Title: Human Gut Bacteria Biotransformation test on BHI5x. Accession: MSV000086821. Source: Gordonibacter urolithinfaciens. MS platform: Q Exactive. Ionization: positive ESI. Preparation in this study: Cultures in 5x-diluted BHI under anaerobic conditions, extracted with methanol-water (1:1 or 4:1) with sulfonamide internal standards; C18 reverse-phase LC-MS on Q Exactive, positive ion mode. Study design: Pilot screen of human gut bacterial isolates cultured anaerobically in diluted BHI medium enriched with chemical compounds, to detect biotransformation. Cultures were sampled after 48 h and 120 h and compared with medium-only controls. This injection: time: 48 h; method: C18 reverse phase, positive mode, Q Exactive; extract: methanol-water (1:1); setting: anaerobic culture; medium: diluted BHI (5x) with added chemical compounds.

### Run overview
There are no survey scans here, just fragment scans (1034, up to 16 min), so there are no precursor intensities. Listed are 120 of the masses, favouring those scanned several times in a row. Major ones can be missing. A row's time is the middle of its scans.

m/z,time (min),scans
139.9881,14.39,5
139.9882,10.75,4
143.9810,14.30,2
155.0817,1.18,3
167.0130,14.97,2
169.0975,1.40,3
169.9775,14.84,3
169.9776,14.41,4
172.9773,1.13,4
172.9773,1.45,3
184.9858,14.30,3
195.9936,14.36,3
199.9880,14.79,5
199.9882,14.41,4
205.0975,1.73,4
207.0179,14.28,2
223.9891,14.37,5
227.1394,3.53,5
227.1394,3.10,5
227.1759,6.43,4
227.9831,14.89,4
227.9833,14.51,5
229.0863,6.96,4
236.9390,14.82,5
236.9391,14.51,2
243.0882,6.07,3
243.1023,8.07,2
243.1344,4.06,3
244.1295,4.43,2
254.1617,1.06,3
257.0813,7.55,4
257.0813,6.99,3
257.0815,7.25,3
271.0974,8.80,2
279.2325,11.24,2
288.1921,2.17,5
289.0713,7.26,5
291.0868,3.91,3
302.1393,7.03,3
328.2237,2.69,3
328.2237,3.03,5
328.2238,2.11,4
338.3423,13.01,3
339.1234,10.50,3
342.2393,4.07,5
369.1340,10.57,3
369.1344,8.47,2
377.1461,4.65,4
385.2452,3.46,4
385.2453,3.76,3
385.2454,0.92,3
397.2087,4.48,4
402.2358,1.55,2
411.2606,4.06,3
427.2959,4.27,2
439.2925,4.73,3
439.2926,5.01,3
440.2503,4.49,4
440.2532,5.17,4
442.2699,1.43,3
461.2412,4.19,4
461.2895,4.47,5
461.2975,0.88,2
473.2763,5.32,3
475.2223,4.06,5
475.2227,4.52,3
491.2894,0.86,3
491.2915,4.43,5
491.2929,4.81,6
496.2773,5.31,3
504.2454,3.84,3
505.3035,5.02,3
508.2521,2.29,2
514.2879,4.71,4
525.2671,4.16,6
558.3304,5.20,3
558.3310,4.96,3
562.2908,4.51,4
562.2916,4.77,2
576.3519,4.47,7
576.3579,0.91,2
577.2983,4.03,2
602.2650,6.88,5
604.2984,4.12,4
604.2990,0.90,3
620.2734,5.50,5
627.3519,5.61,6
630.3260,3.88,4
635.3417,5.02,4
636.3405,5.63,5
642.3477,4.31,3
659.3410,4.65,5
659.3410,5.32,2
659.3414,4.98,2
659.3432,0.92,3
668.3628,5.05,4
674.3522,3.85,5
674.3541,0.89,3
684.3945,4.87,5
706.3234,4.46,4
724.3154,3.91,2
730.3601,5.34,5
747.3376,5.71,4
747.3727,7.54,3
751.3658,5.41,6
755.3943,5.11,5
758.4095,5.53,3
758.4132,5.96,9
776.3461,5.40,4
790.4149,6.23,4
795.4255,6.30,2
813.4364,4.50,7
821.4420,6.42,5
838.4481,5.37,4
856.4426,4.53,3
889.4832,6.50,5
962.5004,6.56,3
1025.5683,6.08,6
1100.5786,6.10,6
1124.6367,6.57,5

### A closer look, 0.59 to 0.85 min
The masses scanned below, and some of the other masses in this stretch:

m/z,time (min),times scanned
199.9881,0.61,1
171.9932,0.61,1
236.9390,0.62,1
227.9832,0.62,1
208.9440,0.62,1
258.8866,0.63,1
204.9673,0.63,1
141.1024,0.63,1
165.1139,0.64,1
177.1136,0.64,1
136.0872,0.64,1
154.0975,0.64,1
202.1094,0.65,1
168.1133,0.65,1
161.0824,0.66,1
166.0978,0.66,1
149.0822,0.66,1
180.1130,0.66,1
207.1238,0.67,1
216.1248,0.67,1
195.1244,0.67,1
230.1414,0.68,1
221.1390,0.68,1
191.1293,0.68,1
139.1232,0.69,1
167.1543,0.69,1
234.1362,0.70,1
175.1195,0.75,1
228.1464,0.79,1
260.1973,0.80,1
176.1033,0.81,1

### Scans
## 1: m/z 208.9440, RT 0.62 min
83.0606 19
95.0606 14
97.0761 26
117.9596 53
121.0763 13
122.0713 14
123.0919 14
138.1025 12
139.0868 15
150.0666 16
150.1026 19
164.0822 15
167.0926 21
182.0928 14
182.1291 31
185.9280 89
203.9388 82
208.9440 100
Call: Reads as inorganic or metal-containing ion. A better scan would help confirm this.

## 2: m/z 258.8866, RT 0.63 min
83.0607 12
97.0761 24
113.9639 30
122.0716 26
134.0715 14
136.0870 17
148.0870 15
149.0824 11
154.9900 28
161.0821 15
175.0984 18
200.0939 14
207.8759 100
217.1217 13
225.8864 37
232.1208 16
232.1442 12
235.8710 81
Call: Likely iron adduct ion: Fe2C4H5NO5+. A better scan would help confirm this.

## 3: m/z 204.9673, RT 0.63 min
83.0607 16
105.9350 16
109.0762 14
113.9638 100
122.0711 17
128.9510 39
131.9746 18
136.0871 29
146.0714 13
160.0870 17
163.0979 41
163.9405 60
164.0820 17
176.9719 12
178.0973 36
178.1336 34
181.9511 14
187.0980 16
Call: Reads as inorganic or metal-containing ion. A better scan would help confirm this.

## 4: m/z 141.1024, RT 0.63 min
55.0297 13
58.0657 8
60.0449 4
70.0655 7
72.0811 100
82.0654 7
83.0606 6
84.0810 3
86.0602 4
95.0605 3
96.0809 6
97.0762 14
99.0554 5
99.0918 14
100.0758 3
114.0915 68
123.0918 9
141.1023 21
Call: The ion is C7H13N2O+.
Peaks: 55.0297 = C2H3N2+ (C5H10O lost) | 58.0657 = C3H8N+ (C4H5NO lost) | 70.0655 = C4H8N+ (C3H5NO lost) | 72.0811 = C4H10N+ (C3H3NO lost) | 82.0654 = C5H8N+ (C2H5NO lost) | 83.0606 = C4H7N2+ (C3H6O lost) | 86.0602 = C4H8NO+ (C3H5N lost) | 96.0809 = C6H10N+ (CH3NO lost) | 97.0762 = C5H9N2+ (C2H4O lost) | 99.0554 = C4H7N2O+ (C3H6 lost) | 99.0918 = C5H11N2+ (C2H2O lost) | 114.0915 = C6H12NO+ (HCN lost) | 123.0918 = C7H11N2+ (H2O lost) | 141.1023 = precursor

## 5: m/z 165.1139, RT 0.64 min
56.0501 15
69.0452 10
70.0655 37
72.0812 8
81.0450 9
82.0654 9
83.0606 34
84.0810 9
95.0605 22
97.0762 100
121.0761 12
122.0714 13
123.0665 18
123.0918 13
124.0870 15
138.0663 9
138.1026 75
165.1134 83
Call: The ion is C8H13N4+.
Peaks: 56.0501 = C3H6N+ | 69.0452 = C3H5N2+ (C5H8N2 lost) | 70.0655 = C4H8N+ (C4H5N3 lost) | 72.0812 = C4H10N+ (C4H3N3 lost) | 81.0450 = C4H5N2+ (C4H8N2 lost) | 82.0654 = C5H8N+ (C3H5N3 lost) | 83.0606 = C4H7N2+ (C4H6N2 lost) | 84.0810 = C5H10N+ (C3H3N3 lost) | 95.0605 = C5H7N2+ (C3H6N2 lost) | 97.0762 = C5H9N2+ (C3H4N2 lost) | 121.0761 = C7H9N2+ (CH4N2 lost) | 122.0714 = C6H8N3+ (C2H5N lost) | 123.0665 = C5H7N4+ (C3H6 lost) | 123.0918 = C7H11N2+ (CH2N2 lost) | 124.0870 = C6H10N3+ (C2H3N lost) | 138.1026 = C7H12N3+ (HCN lost) | 165.1134 = precursor

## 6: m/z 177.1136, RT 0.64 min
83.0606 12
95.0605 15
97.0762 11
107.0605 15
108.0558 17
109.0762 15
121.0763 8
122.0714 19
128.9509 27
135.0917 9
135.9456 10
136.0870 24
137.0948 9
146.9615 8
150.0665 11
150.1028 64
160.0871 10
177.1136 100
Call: Ion formula probably C9H13N4+.
Peaks: 83.0606 = C4H7N2+ (C5H6N2 lost) | 95.0605 = C5H7N2+ (C4H6N2 lost) | 97.0762 = C5H9N2+ (C4H4N2 lost) | 107.0605 = C6H7N2+ (C3H6N2 lost) | 108.0558 = C5H6N3+ (C4H7N lost) | 109.0762 = C6H9N2+ (C3H4N2 lost) | 121.0763 = C7H9N2+ (C2H4N2 lost) | 122.0714 = C6H8N3+ (C3H5N lost) | 135.0917 = C8H11N2+ (CH2N2 lost) | 136.0870 = C7H10N3+ (C2H3N lost) | 137.0948 = C7H11N3+• | 150.1028 = C8H12N3+ (HCN lost) | 160.0871 = C9H10N3+ (NH3 lost) | 177.1136 = precursor

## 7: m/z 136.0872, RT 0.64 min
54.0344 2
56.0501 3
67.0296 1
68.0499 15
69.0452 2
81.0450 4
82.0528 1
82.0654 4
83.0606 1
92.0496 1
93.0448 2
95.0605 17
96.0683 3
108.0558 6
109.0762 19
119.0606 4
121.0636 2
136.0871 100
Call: The ion is C7H10N3+.
Peaks: 54.0344 = C3H4N+ (C4H6N2 lost) | 56.0501 = C3H6N+ (C4H4N2 lost) | 67.0296 = C3H3N2+ (C4H7N lost) | 68.0499 = C4H6N+ (C3H4N2 lost) | 69.0452 = C3H5N2+ (C4H5N lost) | 81.0450 = C4H5N2+ (C3H5N lost) | 82.0654 = C5H8N+ (C2H2N2 lost) | 83.0606 = C4H7N2+ (C3H3N lost) | 92.0496 = C6H6N+ (CH4N2 lost) | 93.0448 = C5H5N2+ (C2H5N lost) | 95.0605 = C5H7N2+ (C2H3N lost) | 108.0558 = C5H6N3+ (C2H4 lost) | 109.0762 = C6H9N2+ (HCN lost) | 119.0606 = C7H7N2+ (NH3 lost) | 136.0871 = precursor

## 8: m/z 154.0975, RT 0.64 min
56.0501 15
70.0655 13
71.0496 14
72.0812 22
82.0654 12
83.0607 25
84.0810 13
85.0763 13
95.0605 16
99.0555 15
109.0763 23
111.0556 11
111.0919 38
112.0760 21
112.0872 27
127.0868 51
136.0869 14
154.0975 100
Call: The ion is C7H12N3O+.
Peaks: 56.0501 = C3H6N+ (C4H6N2O lost) | 70.0655 = C4H8N+ (C3H4N2O lost) | 71.0496 = C4H7O+ (C3H5N3 lost) | 72.0812 = C4H10N+ (C3H2N2O lost) | 82.0654 = C5H8N+ (C2H4N2O lost) | 83.0607 = C4H7N2+ (C3H5NO lost) | 84.0810 = C5H10N+ (C2H2N2O lost) | 85.0763 = C4H9N2+ (C3H3NO lost) | 95.0605 = C5H7N2+ (C2H5NO lost) | 99.0555 = C4H7N2O+ (C3H5N lost) | 109.0763 = C6H9N2+ (CH3NO lost) | 111.0556 = C5H7N2O+ (C2H5N lost) | 111.0919 = C6H11N2+ (HNCO lost) | 112.0760 = C6H10NO+ (CH2N2 lost) | 112.0872 = C5H10N3+ (C2H2O lost) | 127.0868 = C6H11N2O+ (HCN lost) | 136.0869 = C7H10N3+ (H2O lost) | 154.0975 = precursor

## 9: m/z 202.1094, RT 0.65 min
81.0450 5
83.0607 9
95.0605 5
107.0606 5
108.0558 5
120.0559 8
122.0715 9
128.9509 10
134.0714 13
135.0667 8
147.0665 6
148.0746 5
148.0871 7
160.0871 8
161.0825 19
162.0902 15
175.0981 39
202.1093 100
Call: Ion formula probably C10H12N5+. This ion alone may not settle the call.
Peaks: 81.0450 = C4H5N2+ | 83.0607 = C4H7N2+ | 95.0605 = C5H7N2+ | 107.0606 = C6H7N2+ (C4H5N3 lost) | 108.0558 = C5H6N3+ (C5H6N2 lost) | 120.0559 = C6H6N3+ (C4H6N2 lost) | 122.0715 = C6H8N3+ (C4H4N2 lost) | 134.0714 = C7H8N3+ (C3H4N2 lost) | 135.0667 = C6H7N4+ (C4H5N lost) | 147.0665 = C7H7N4+ (C3H5N lost) | 148.0746 = C7H8N4+• | 148.0871 = C8H10N3+ (C2H2N2 lost) | 160.0871 = C9H10N3+ (CH2N2 lost) | 161.0825 = C8H9N4+ (C2H3N lost) | 162.0902 = C8H10N4+• | 175.0981 = C9H11N4+ (HCN lost) | 202.1093 = precursor

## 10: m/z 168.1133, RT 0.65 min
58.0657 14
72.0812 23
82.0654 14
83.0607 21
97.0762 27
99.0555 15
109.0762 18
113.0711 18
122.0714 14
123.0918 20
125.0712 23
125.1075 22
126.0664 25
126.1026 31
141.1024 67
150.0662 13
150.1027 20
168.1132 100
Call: The ion is C8H14N3O+.
Peaks: 58.0657 = C3H8N+ | 72.0812 = C4H10N+ (C4H4N2O lost) | 82.0654 = C5H8N+ (C3H6N2O lost) | 83.0607 = C4H7N2+ (C4H7NO lost) | 97.0762 = C5H9N2+ (C3H5NO lost) | 99.0555 = C4H7N2O+ (C4H7N lost) | 109.0762 = C6H9N2+ (C2H5NO lost) | 113.0711 = C5H9N2O+ (C3H5N lost) | 122.0714 = C6H8N3+ (C2H6O lost) | 123.0918 = C7H11N2+ (CH3NO lost) | 125.0712 = C6H9N2O+ (C2H5N lost) | 125.1075 = C7H13N2+ (HNCO lost) | 126.0664 = C5H8N3O+ (C3H6 lost) | 126.1026 = C6H12N3+ (C2H2O lost) | 141.1024 = C7H13N2O+ (HCN lost) | 150.1027 = C8H12N3+ (H2O lost) | 168.1132 = precursor

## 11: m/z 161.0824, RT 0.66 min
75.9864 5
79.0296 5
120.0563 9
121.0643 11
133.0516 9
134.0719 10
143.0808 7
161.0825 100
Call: The ion is C8H9N4+.
Peaks: 79.0296 = C4H3N2+ (C4H6N2 lost) | 120.0563 = C6H6N3+ (C2H3N lost) | 121.0643 = C6H7N3+• | 133.0516 = C6H5N4+ (C2H4 lost) | 134.0719 = C7H8N3+ (HCN lost) | 161.0825 = precursor

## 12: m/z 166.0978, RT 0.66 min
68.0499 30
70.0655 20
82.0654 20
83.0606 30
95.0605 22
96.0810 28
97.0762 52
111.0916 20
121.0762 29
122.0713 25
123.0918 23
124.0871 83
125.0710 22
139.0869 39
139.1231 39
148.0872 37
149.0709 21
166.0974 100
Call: The ion is C8H12N3O+.
Peaks: 68.0499 = C4H6N+ (C4H6N2O lost) | 70.0655 = C4H8N+ (C4H4N2O lost) | 82.0654 = C5H8N+ (C3H4N2O lost) | 83.0606 = C4H7N2+ (C4H5NO lost) | 95.0605 = C5H7N2+ (C3H5NO lost) | 96.0810 = C6H10N+ (C2H2N2O lost) | 97.0762 = C5H9N2+ (C3H3NO lost) | 111.0916 = C6H11N2+ (C2HNO lost) | 121.0762 = C7H9N2+ (CH3NO lost) | 122.0713 = C6H8N3+ (C2H4O lost) | 123.0918 = C7H11N2+ (HNCO lost) | 124.0871 = C6H10N3+ (C2H2O lost) | 125.0710 = C6H9N2O+ (C2H3N lost) | 139.0869 = C7H11N2O+ (HCN lost) | 148.0872 = C8H10N3+ (H2O lost) | 149.0709 = C8H9N2O+ (NH3 lost) | 166.0974 = precursor

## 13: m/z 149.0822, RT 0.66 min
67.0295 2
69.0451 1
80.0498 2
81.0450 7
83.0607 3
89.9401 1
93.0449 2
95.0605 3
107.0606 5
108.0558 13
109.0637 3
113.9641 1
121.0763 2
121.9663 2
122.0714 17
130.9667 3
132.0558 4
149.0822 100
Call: The ion is C7H9N4+.
Peaks: 67.0295 = C3H3N2+ (C4H6N2 lost) | 69.0451 = C3H5N2+ (C4H4N2 lost) | 80.0498 = C5H6N+ (C2H3N3 lost) | 81.0450 = C4H5N2+ (C3H4N2 lost) | 83.0607 = C4H7N2+ (C3H2N2 lost) | 93.0449 = C5H5N2+ (C2H4N2 lost) | 95.0605 = C5H7N2+ (C2H2N2 lost) | 107.0606 = C6H7N2+ (CH2N2 lost) | 108.0558 = C5H6N3+ (C2H3N lost) | 109.0637 = C5H7N3+• | 122.0714 = C6H8N3+ (HCN lost) | 132.0558 = C7H6N3+ (NH3 lost) | 149.0822 = precursor

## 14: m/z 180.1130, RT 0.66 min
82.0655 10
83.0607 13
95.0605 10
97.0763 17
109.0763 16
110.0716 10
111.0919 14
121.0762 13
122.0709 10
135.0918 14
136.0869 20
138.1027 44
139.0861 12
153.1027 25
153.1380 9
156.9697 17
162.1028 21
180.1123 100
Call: Ion formula probably C9H14N3O+. This spectrum alone may not be enough to confirm it.
Peaks: 82.0655 = C5H8N+ (C4H6N2O lost) | 83.0607 = C4H7N2+ (C5H7NO lost) | 95.0605 = C5H7N2+ (C4H7NO lost) | 97.0763 = C5H9N2+ (C4H5NO lost) | 109.0763 = C6H9N2+ (C3H5NO lost) | 110.0716 = C5H8N3+ (C4H6O lost) | 111.0919 = C6H11N2+ (C3H3NO lost) | 121.0762 = C7H9N2+ (C2H5NO lost) | 122.0709 = C6H8N3+ (C3H6O lost) | 135.0918 = C8H11N2+ (CH3NO lost) | 136.0869 = C7H10N3+ (C2H4O lost) | 138.1027 = C7H12N3+ (C2H2O lost) | 139.0861 = C7H11N2O+ (C2H3N lost) | 153.1027 = C8H13N2O+ (HCN lost) | 162.1028 = C9H12N3+ (H2O lost) | 180.1123 = precursor

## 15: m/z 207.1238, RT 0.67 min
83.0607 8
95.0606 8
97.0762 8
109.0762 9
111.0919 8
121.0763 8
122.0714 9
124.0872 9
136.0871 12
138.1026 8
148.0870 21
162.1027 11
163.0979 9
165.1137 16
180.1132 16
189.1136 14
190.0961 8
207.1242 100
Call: Ion formula probably C10H15N4O+. This ion alone may not settle the call.
Peaks: 83.0607 = C4H7N2+ | 95.0606 = C5H7N2+ | 97.0762 = C5H9N2+ | 109.0762 = C6H9N2+ (C4H6N2O lost) | 111.0919 = C6H11N2+ (C4H4N2O lost) | 121.0763 = C7H9N2+ (C3H6N2O lost) | 122.0714 = C6H8N3+ (C4H7NO lost) | 124.0872 = C6H10N3+ (C4H5NO lost) | 136.0871 = C7H10N3+ (C3H5NO lost) | 138.1026 = C7H12N3+ (C3H3NO lost) | 148.0870 = C8H10N3+ (C2H5NO lost) | 162.1027 = C9H12N3+ (CH3NO lost) | 163.0979 = C8H11N4+ (C2H4O lost) | 165.1137 = C8H13N4+ (C2H2O lost) | 180.1132 = C9H14N3O+ (HCN lost) | 189.1136 = C10H13N4+ (H2O lost) | 207.1242 = precursor

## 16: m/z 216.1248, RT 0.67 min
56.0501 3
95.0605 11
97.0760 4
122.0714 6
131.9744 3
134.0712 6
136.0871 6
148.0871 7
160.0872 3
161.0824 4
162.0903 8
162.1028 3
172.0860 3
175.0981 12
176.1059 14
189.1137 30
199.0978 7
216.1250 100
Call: The ion is C11H14N5+.
Peaks: 56.0501 = C3H6N+ | 95.0605 = C5H7N2+ | 97.0760 = C5H9N2+ | 122.0714 = C6H8N3+ (C5H6N2 lost) | 134.0712 = C7H8N3+ (C4H6N2 lost) | 136.0871 = C7H10N3+ (C4H4N2 lost) | 148.0871 = C8H10N3+ (C3H4N2 lost) | 160.0872 = C9H10N3+ (C2H4N2 lost) | 161.0824 = C8H9N4+ (C3H5N lost) | 162.0903 = C8H10N4+• | 162.1028 = C9H12N3+ (C2H2N2 lost) | 175.0981 = C9H11N4+ (C2H3N lost) | 176.1059 = C9H12N4+• | 189.1137 = C10H13N4+ (HCN lost) | 199.0978 = C11H11N4+ (NH3 lost) | 216.1250 = precursor

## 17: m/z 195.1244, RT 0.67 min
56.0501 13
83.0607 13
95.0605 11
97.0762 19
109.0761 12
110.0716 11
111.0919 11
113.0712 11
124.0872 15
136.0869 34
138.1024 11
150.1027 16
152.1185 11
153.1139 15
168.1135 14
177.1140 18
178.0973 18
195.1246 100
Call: Ion formula probably C9H15N4O+.
Peaks: 56.0501 = C3H6N+ | 83.0607 = C4H7N2+ | 95.0605 = C5H7N2+ | 97.0762 = C5H9N2+ (C4H6N2O lost) | 109.0761 = C6H9N2+ (C3H6N2O lost) | 110.0716 = C5H8N3+ (C4H7NO lost) | 111.0919 = C6H11N2+ (C3H4N2O lost) | 113.0712 = C5H9N2O+ (C4H6N2 lost) | 124.0872 = C6H10N3+ (C3H5NO lost) | 136.0869 = C7H10N3+ (C2H5NO lost) | 138.1024 = C7H12N3+ (C2H3NO lost) | 150.1027 = C8H12N3+ (CH3NO lost) | 152.1185 = C8H14N3+ (HNCO lost) | 153.1139 = C7H13N4+ (C2H2O lost) | 168.1135 = C8H14N3O+ (HCN lost) | 178.0973 = C9H12N3O+ (NH3 lost) | 195.1246 = precursor

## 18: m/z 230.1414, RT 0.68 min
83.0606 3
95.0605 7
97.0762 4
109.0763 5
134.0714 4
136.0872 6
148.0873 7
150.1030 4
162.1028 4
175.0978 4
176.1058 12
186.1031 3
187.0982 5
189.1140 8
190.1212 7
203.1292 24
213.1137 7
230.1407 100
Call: Ion formula probably C12H16N5+.
Peaks: 83.0606 = C4H7N2+ | 95.0605 = C5H7N2+ | 97.0762 = C5H9N2+ | 109.0763 = C6H9N2+ | 134.0714 = C7H8N3+ (C5H8N2 lost) | 136.0872 = C7H10N3+ (C5H6N2 lost) | 148.0873 = C8H10N3+ (C4H6N2 lost) | 150.1030 = C8H12N3+ (C4H4N2 lost) | 162.1028 = C9H12N3+ (C3H4N2 lost) | 175.0978 = C9H11N4+ (C3H5N lost) | 176.1058 = C9H12N4+• | 186.1031 = C11H12N3+ (CH4N2 lost) | 187.0982 = C10H11N4+ (C2H5N lost) | 189.1140 = C10H13N4+ (C2H3N lost) | 190.1212 = C10H14N4+• | 203.1292 = C11H15N4+ (HCN lost) | 213.1137 = C12H13N4+ (NH3 lost) | 230.1407 = precursor

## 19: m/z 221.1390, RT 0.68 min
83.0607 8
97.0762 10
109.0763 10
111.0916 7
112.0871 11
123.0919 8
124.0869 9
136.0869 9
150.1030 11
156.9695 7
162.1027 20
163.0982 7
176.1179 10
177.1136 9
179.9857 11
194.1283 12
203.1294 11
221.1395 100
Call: Mass differences fit H2O to 203.1294, HCN to 194.1283, CH3NO to 176.1179. Small ions: 163.0982 C8H11N4+, 162.1027 C9H12N3+, 150.1030 C8H12N3+, 136.0869 C7H10N3+, 124.0869 C6H10N3+, 123.0919 C7H11N2+, 112.0871 C5H10N3+, 111.0916 C6H11N2+, 109.0763 C6H9N2+, 97.0762 C5H9N2+, 83.0607 C4H7N2+.

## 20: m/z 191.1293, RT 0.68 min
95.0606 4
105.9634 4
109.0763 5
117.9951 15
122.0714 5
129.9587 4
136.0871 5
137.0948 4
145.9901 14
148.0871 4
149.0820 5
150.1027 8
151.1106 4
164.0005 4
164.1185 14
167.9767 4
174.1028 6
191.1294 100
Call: Ion formula probably C10H15N4+.
Peaks: 95.0606 = C5H7N2+ (C5H8N2 lost) | 109.0763 = C6H9N2+ (C4H6N2 lost) | 122.0714 = C6H8N3+ (C4H7N lost) | 136.0871 = C7H10N3+ (C3H5N lost) | 137.0948 = C7H11N3+• | 148.0871 = C8H10N3+ (C2H5N lost) | 149.0820 = C7H9N4+ (C3H6 lost) | 150.1027 = C8H12N3+ (C2H3N lost) | 151.1106 = C8H13N3+• | 164.1185 = C9H14N3+ (HCN lost) | 174.1028 = C10H12N3+ (NH3 lost) | 191.1294 = precursor

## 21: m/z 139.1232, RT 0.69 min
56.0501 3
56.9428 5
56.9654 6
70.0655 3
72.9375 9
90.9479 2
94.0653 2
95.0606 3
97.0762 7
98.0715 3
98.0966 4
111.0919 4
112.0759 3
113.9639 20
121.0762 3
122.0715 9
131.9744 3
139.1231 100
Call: Ion formula probably C8H15N2+.

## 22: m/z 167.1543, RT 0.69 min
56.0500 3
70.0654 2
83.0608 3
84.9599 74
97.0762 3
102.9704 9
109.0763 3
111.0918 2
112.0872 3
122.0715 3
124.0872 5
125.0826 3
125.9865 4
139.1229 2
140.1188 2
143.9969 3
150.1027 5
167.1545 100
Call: Ion formula probably C10H19N2+. A better scan would help confirm this.

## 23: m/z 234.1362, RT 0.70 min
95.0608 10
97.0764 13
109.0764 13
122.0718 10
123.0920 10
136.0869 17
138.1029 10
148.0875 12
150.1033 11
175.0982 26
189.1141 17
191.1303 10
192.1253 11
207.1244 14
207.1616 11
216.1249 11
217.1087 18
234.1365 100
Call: Ion formula probably C11H16N5O+. This ion alone may not settle the call.
Peaks: 95.0608 = C5H7N2+ | 97.0764 = C5H9N2+ | 109.0764 = C6H9N2+ | 122.0718 = C6H8N3+ | 123.0920 = C7H11N2+ | 136.0869 = C7H10N3+ (C4H6N2O lost) | 138.1029 = C7H12N3+ (C4H4N2O lost) | 148.0875 = C8H10N3+ (C3H6N2O lost) | 150.1033 = C8H12N3+ (C3H4N2O lost) | 175.0982 = C9H11N4+ (C2H5NO lost) | 189.1141 = C10H13N4+ (CH3NO lost) | 191.1303 = C10H15N4+ (HNCO lost) | 192.1253 = C9H14N5+ (C2H2O lost) | 207.1244 = C10H15N4O+ (HCN lost) | 216.1249 = C11H14N5+ (H2O lost) | 217.1087 = C11H13N4O+ (NH3 lost) | 234.1365 = precursor

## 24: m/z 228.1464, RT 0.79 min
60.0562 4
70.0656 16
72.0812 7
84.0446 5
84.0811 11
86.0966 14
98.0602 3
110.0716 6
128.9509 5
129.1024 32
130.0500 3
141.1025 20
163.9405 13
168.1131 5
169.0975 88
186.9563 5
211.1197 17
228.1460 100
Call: C9H18N5O2+; most likely C9H17N5O2 as [M+H]+. No structure assigned. Likely class: Carboxylic acids and derivatives.
Peaks: 70.0656 = C4H8N+ | 72.0812 = C4H10N+ | 84.0446 = C4H6NO+ | 84.0811 = C5H10N+ | 86.0966 = C5H12N+ | 110.0716 = C5H8N3+ | 129.1024 = C6H13N2O+ (C3H5N3O lost) | 141.1025 = C7H13N2O+ (C2H5N3O lost) | 168.1131 = C8H14N3O+ (CH4N2O lost) | 169.0975 = C8H13N2O2+ (CH5N3 lost) | 211.1197 = C9H15N4O2+ (NH3 lost) | 228.1460 = precursor
Structure candidates for C9H17N5O2 [M+H]+, most likely first: CC1NC(=O)C(CCCNC(=N)N)NC1=O (in silico) 0.13 | other 0.87

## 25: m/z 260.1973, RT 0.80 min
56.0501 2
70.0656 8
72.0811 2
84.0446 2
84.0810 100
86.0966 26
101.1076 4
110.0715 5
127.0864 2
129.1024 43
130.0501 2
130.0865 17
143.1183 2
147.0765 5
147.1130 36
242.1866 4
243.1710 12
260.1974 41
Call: [M+H]+ of C12H25N3O3; a weak lead is H-Lys-Leu-OH, CC(C)CC(NC(=O)C(N)CCCCN)C(=O)O or something close to it. Likely class: Carboxylic acids and derivatives.
Peaks: 70.0656 = C4H8N+ | 84.0810 = C5H10N+ | 86.0966 = C5H12N+ | 101.1076 = C5H13N2+ | 110.0715 = C5H8N3+ | 129.1024 = C6H13N2O+ | 130.0865 = C6H12NO2+ | 147.0765 = C5H11N2O3+ | 147.1130 = C6H15N2O2+ | 242.1866 = C12H24N3O2+ (H2O lost) | 243.1710 = C12H23N2O3+ (NH3 lost) | 260.1974 = precursor

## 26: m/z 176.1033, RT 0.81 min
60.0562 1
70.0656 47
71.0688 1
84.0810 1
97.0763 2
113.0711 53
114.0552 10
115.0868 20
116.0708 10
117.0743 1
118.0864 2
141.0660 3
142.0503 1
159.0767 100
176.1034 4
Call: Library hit: Citrulline; C6H13N3O3; [M+H]+; NC(=O)NCCCC(N)C(=O)O. (Carboxylic acids and derivatives).
Peaks: 70.0656 = C4H8N+ | 97.0763 = C5H9N2+ (CH5NO3 lost) | 113.0711 = C5H9N2O+ (CH5NO2 lost) | 114.0552 = C5H8NO2+ (CH6N2O lost) | 115.0868 = C5H11N2O+ (CH3NO2 lost) | 116.0708 = C5H10NO2+ (piece *CCCC(N)C(=O)O) | 141.0660 = C6H9N2O2+ (H2O + NH3 lost) | 159.0767 = C6H11N2O3+ (NH3 lost) | 176.1034 = precursor

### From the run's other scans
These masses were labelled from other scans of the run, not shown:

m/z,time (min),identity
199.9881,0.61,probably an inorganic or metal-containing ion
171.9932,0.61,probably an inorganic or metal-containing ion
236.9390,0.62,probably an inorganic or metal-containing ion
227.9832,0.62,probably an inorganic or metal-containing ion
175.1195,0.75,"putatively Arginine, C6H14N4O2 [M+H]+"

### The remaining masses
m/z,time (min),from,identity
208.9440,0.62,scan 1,probably an inorganic or metal-containing ion
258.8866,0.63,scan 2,probably an iron adduct ion
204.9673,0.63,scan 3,probably an inorganic or metal-containing ion
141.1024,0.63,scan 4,C7H13N2O+
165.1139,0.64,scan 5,C8H13N4+
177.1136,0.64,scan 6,tentatively C9H13N4+
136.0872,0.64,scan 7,C7H10N3+
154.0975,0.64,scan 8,C7H12N3O+
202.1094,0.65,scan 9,tentatively C10H12N5+
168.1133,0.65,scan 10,C8H14N3O+
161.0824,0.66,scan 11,C8H9N4+
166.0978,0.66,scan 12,C8H12N3O+
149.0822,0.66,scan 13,C7H9N4+
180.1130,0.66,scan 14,tentatively C9H14N3O+
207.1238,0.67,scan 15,tentatively C10H15N4O+
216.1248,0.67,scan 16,C11H14N5+
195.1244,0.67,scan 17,tentatively C9H15N4O+
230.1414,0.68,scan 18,tentatively C12H16N5+
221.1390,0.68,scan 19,not assigned
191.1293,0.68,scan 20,tentatively C10H15N4+
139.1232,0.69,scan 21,tentatively C8H15N2+
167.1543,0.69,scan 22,tentatively C10H19N2+
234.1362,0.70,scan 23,tentatively C11H16N5O+
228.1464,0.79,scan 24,probably C9H17N5O2 [M+H]+
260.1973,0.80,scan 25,"tentatively H-Lys-Leu-OH or an isomer, C12H25N3O3 [M+H]+"
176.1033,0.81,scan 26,"putatively Citrulline, C6H13N3O3 [M+H]+"